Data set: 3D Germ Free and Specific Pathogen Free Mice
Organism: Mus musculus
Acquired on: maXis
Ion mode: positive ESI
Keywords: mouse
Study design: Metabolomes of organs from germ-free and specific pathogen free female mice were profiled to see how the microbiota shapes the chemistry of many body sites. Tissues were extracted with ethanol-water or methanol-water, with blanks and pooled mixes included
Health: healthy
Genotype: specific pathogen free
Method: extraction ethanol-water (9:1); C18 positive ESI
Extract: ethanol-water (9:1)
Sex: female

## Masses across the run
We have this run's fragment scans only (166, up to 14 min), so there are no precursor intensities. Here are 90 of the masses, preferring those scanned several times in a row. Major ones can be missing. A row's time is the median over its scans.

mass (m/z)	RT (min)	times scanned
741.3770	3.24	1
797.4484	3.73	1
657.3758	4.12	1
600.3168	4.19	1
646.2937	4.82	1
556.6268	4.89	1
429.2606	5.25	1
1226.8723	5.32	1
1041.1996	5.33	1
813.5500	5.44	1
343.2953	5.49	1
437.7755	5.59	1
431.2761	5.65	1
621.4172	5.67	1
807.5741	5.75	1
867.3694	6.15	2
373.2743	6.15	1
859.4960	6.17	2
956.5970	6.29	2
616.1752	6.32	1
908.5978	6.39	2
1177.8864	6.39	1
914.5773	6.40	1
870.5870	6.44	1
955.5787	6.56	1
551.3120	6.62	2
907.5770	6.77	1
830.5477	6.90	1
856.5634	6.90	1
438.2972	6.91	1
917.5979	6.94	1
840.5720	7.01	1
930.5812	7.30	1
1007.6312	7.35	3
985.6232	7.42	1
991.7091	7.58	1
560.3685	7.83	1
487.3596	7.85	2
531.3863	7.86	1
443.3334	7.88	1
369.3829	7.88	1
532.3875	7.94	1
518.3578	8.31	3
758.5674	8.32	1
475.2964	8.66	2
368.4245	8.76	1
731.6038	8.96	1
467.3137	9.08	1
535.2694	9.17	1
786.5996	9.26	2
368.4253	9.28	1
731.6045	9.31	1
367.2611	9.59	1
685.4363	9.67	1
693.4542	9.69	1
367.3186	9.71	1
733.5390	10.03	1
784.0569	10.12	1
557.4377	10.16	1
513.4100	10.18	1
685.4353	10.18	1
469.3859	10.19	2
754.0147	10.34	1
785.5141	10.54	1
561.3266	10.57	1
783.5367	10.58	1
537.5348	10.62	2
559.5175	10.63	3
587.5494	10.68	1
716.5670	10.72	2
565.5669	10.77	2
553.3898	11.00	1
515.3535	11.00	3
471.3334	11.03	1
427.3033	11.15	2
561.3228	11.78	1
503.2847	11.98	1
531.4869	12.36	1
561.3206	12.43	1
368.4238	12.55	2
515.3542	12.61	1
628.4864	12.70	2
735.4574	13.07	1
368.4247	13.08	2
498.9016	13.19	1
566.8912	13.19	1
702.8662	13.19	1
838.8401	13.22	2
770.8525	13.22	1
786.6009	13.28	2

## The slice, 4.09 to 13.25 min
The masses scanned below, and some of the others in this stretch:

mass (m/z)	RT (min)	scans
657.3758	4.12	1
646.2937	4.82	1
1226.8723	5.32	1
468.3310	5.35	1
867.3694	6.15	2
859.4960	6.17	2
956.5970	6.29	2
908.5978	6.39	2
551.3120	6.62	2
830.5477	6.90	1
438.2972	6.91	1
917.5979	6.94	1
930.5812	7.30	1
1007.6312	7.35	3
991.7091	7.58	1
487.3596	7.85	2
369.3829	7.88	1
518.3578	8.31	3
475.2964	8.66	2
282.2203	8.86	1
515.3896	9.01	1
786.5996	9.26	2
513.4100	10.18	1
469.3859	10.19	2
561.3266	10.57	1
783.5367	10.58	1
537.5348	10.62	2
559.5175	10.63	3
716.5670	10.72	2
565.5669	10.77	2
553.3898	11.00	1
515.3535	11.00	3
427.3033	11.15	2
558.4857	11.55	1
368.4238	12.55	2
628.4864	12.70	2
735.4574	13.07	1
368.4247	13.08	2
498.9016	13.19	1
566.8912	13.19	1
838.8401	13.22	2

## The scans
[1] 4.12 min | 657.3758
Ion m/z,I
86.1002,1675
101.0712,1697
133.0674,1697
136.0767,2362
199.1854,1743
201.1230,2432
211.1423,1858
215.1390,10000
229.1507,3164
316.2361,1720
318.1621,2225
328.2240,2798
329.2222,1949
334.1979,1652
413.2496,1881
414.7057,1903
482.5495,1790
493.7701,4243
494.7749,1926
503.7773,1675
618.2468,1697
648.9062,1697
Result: By mass alone: 136.0767 C8H10NO+, 101.0712 C4H9N2O+. Often a marker: 136.0767 (tyrosine immonium); isomers are possible.

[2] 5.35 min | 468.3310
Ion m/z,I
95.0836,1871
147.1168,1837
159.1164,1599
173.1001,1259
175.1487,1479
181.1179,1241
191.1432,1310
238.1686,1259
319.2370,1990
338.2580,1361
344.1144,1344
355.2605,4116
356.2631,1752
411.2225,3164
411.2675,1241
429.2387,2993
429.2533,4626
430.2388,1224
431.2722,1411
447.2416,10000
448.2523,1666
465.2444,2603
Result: Best ion formula, uncertain: C26H46NO6+. Some main peaks are unassigned, so the spectrum may be mixed.

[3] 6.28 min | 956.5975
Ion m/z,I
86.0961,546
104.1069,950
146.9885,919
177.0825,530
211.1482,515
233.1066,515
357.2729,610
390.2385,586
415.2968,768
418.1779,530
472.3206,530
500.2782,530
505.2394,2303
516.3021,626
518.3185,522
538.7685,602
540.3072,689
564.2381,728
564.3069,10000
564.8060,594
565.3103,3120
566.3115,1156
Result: By mass alone: 104.1069 C5H14NO+, 86.0961 C5H12N+.

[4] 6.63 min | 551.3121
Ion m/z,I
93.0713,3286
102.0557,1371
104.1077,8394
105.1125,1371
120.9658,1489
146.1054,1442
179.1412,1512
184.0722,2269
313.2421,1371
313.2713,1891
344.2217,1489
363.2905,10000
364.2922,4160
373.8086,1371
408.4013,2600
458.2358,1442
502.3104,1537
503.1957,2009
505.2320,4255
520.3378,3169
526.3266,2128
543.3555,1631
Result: Best ion formula, uncertain: C30H48O7P+. Another ion of the same compound would help confirm this. Some main peaks are unassigned, so the spectrum may be mixed.

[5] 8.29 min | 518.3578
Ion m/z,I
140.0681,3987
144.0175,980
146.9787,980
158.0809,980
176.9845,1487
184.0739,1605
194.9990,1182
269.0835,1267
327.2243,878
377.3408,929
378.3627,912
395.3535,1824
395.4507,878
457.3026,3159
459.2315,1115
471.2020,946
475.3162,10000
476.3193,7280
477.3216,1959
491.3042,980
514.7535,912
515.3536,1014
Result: Best ion formula, uncertain: C25H54NNaO6P+.
Annotated peaks:
- m/z 140.0681 C5H11NNaO2+
- m/z 158.0809 C7H12NO3+
- m/z 377.3408 C23H46NaO2+
- m/z 457.3026 C23H47NaO5P+ (C2H7NO lost)
- m/z 475.3162 C23H49NaO6P+ (C2H5N lost)

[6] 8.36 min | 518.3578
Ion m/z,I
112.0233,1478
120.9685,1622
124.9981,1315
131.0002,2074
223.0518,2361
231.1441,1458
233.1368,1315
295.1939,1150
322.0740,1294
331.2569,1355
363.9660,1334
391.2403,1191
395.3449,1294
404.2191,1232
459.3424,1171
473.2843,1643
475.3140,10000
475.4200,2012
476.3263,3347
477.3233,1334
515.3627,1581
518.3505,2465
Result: Best ion formula, uncertain: C25H54NNaO6P+. This scan alone may not settle the call.

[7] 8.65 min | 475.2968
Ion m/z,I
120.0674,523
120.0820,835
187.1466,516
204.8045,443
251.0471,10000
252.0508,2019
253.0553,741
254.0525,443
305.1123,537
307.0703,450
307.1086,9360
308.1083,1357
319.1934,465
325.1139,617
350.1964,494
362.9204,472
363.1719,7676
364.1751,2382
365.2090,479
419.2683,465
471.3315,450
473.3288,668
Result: Ion C28H44O4P+, likely [M+H]+ of C28H43O4P; structure open. This scan alone may not settle the call.
Chance of each structure for C28H43O4P [M+H]+:
- CC(C)(C)CC(C)(C)c1ccc(OP(=O)(O)Oc2ccc(C(C)(C)CC(C)(C)C)cc2)cc1: 0.31
- bis(2,4-ditert-butylphenyl) hydrogen phosphate, CC(C)(C)c1ccc(OP(=O)(O)Oc2ccc(C(C)(C)C)cc2C(C)(C)C)c(C(C)(C)C)c1: 0.09
- bis(4-octylphenyl) hydrogen phosphate, CCCCCCCCc1ccc(OP(=O)(O)Oc2ccc(CCCCCCCC)cc2)cc1: 0.04
- CC(C)(C)CC(C)(C)c1ccccc1OP(=O)(O)Oc1ccccc1C(C)(C)CC(C)(C)C: 0.03
- none of these: 0.53
Annotated peaks:
- m/z 251.0471 C12H12O4P+
- m/z 307.1086 C16H20O4P+
- m/z 363.1719 C20H28O4P+
- m/z 419.2683 C25H40O3P+ (C3H4O lost)

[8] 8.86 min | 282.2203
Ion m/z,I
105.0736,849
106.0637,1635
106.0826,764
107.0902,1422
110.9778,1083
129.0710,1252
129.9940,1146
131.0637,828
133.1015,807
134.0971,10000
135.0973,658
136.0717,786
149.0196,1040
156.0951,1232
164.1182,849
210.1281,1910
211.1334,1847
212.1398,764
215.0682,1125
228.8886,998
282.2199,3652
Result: [M+H]+ of C20H27N; best candidate, uncertain: DBDPA, CC(C)(C)c1ccc(Nc2ccc(C(C)(C)C)cc2)cc1. Likely class: Benzene and substituted derivatives.
Chance of each structure for C20H27N [M+H]+:
- DBDPA, CC(C)(C)c1ccc(Nc2ccc(C(C)(C)C)cc2)cc1: 0.52
- N-phenyl-4-(2,4,4-trimethylpentan-2-yl)aniline, CC(C)(C)CC(C)(C)c1ccc(Nc2ccccc2)cc1: 0.12
- none of these: 0.36
Annotated peaks:
- m/z 133.1015 C10H13+
- m/z 134.0971 C9H12N+
- m/z 210.1281 C15H16N+ (C5H12 lost)
- m/z 282.2199 C20H28N+ (precursor)

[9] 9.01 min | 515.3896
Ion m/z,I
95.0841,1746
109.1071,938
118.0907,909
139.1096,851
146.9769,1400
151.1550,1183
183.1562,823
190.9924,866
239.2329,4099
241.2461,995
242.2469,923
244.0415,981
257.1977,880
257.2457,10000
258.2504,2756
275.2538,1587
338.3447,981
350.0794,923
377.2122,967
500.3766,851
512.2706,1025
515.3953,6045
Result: Unknown.

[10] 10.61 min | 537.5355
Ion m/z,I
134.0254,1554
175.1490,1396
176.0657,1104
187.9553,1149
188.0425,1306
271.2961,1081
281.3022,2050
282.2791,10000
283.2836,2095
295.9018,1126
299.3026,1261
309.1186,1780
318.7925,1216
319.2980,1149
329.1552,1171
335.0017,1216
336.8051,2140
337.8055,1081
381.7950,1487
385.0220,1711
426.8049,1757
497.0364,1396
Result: Best ion formula, uncertain: C34H69N2O2+. Some main peaks are unassigned, so the spectrum may be mixed.

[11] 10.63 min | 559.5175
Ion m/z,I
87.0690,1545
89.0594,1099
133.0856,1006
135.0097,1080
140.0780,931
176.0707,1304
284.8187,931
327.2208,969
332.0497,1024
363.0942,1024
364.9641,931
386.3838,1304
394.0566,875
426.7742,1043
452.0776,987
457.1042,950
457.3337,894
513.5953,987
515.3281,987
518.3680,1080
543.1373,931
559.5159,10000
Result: Best ion formula, uncertain: C34H68N2NaO2+. Another ion of the same compound would help confirm this.

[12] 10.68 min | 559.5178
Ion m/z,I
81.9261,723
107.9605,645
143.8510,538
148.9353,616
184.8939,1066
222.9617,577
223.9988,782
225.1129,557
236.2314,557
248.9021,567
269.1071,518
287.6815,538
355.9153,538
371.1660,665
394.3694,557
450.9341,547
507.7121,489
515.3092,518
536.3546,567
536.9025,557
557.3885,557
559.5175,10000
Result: Best ion formula, uncertain: C34H68N2NaO2+. Another ion of the same compound would help confirm this.

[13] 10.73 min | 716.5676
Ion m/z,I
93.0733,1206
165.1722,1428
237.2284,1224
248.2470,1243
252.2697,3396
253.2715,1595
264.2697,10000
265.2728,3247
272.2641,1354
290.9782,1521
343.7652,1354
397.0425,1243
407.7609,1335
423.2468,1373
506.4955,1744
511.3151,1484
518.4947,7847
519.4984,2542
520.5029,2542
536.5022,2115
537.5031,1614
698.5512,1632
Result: Ion C40H78NO9+, likely [M+H]+ of C40H77NO9; structure open.

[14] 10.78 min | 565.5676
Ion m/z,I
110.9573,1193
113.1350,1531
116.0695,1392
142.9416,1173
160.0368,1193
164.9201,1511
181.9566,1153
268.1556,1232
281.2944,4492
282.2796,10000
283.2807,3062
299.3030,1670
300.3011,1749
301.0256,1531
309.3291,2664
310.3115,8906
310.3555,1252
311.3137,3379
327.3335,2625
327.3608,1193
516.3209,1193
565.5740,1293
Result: Best ion formula, uncertain: C36H73N2O2+.

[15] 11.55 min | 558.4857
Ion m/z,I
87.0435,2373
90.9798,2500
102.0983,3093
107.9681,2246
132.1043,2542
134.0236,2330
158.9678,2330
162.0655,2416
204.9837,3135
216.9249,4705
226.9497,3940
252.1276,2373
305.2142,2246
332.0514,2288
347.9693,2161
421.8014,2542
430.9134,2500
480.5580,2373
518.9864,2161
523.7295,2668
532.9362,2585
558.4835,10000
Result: Best ion formula, uncertain: C34H65NNaO3+. Another ion of the same compound would help confirm this. Some main peaks are unassigned, so the spectrum may be mixed.

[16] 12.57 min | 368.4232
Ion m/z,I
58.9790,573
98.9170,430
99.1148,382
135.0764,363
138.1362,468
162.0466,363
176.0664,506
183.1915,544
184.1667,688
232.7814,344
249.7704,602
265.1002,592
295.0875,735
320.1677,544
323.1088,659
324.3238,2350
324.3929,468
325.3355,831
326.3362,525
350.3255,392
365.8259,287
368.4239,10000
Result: Best ion formula, uncertain: C25H54N+. This scan alone may not settle the call.

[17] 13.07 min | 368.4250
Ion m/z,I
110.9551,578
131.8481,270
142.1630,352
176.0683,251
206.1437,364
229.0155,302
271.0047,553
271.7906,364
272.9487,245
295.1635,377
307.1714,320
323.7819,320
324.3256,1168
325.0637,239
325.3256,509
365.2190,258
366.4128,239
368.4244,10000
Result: Best ion formula, uncertain: C25H54N+. This scan alone may not settle the call.

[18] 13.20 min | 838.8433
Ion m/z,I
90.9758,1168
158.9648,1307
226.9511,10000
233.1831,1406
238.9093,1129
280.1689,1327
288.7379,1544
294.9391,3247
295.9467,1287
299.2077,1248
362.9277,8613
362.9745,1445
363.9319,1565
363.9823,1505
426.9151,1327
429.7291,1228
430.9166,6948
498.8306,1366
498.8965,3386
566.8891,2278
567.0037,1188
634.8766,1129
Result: Likely salt cluster ion. This scan alone may not settle the call.

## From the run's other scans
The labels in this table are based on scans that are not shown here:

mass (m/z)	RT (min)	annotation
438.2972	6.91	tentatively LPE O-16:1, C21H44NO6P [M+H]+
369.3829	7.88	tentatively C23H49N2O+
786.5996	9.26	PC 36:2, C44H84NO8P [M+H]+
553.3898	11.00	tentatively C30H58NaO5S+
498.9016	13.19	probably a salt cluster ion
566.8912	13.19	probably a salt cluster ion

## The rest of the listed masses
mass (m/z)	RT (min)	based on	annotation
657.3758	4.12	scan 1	unlabelled
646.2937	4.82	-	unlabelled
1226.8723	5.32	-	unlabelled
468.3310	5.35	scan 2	tentatively C26H46NO6+ (the spectrum may be mixed)
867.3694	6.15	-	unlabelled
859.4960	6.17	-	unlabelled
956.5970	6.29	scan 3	unlabelled
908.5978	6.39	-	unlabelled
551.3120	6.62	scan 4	tentatively C30H48O7P+ (the spectrum may be mixed)
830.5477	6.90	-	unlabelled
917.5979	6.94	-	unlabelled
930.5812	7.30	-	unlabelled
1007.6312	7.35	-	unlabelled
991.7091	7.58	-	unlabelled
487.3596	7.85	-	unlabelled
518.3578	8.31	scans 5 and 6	tentatively C25H54NNaO6P+
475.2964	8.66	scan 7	probably C28H43O4P [M+H]+
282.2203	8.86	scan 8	tentatively DBDPA, C20H27N [M+H]+, usually a lab contaminant
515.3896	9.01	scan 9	unlabelled
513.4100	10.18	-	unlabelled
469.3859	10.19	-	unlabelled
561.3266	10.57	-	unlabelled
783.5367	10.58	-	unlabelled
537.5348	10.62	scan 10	tentatively C34H69N2O2+ (the spectrum may be mixed)
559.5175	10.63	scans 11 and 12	tentatively C34H68N2NaO2+
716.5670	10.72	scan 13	probably C40H77NO9 [M+H]+
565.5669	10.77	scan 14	tentatively C36H73N2O2+
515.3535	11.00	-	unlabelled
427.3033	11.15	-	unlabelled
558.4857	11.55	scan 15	tentatively C34H65NNaO3+ (the spectrum may be mixed)
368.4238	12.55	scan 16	tentatively C25H54N+
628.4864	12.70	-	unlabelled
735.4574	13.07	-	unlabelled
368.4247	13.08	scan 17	tentatively C25H54N+
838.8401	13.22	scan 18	probably a salt cluster ion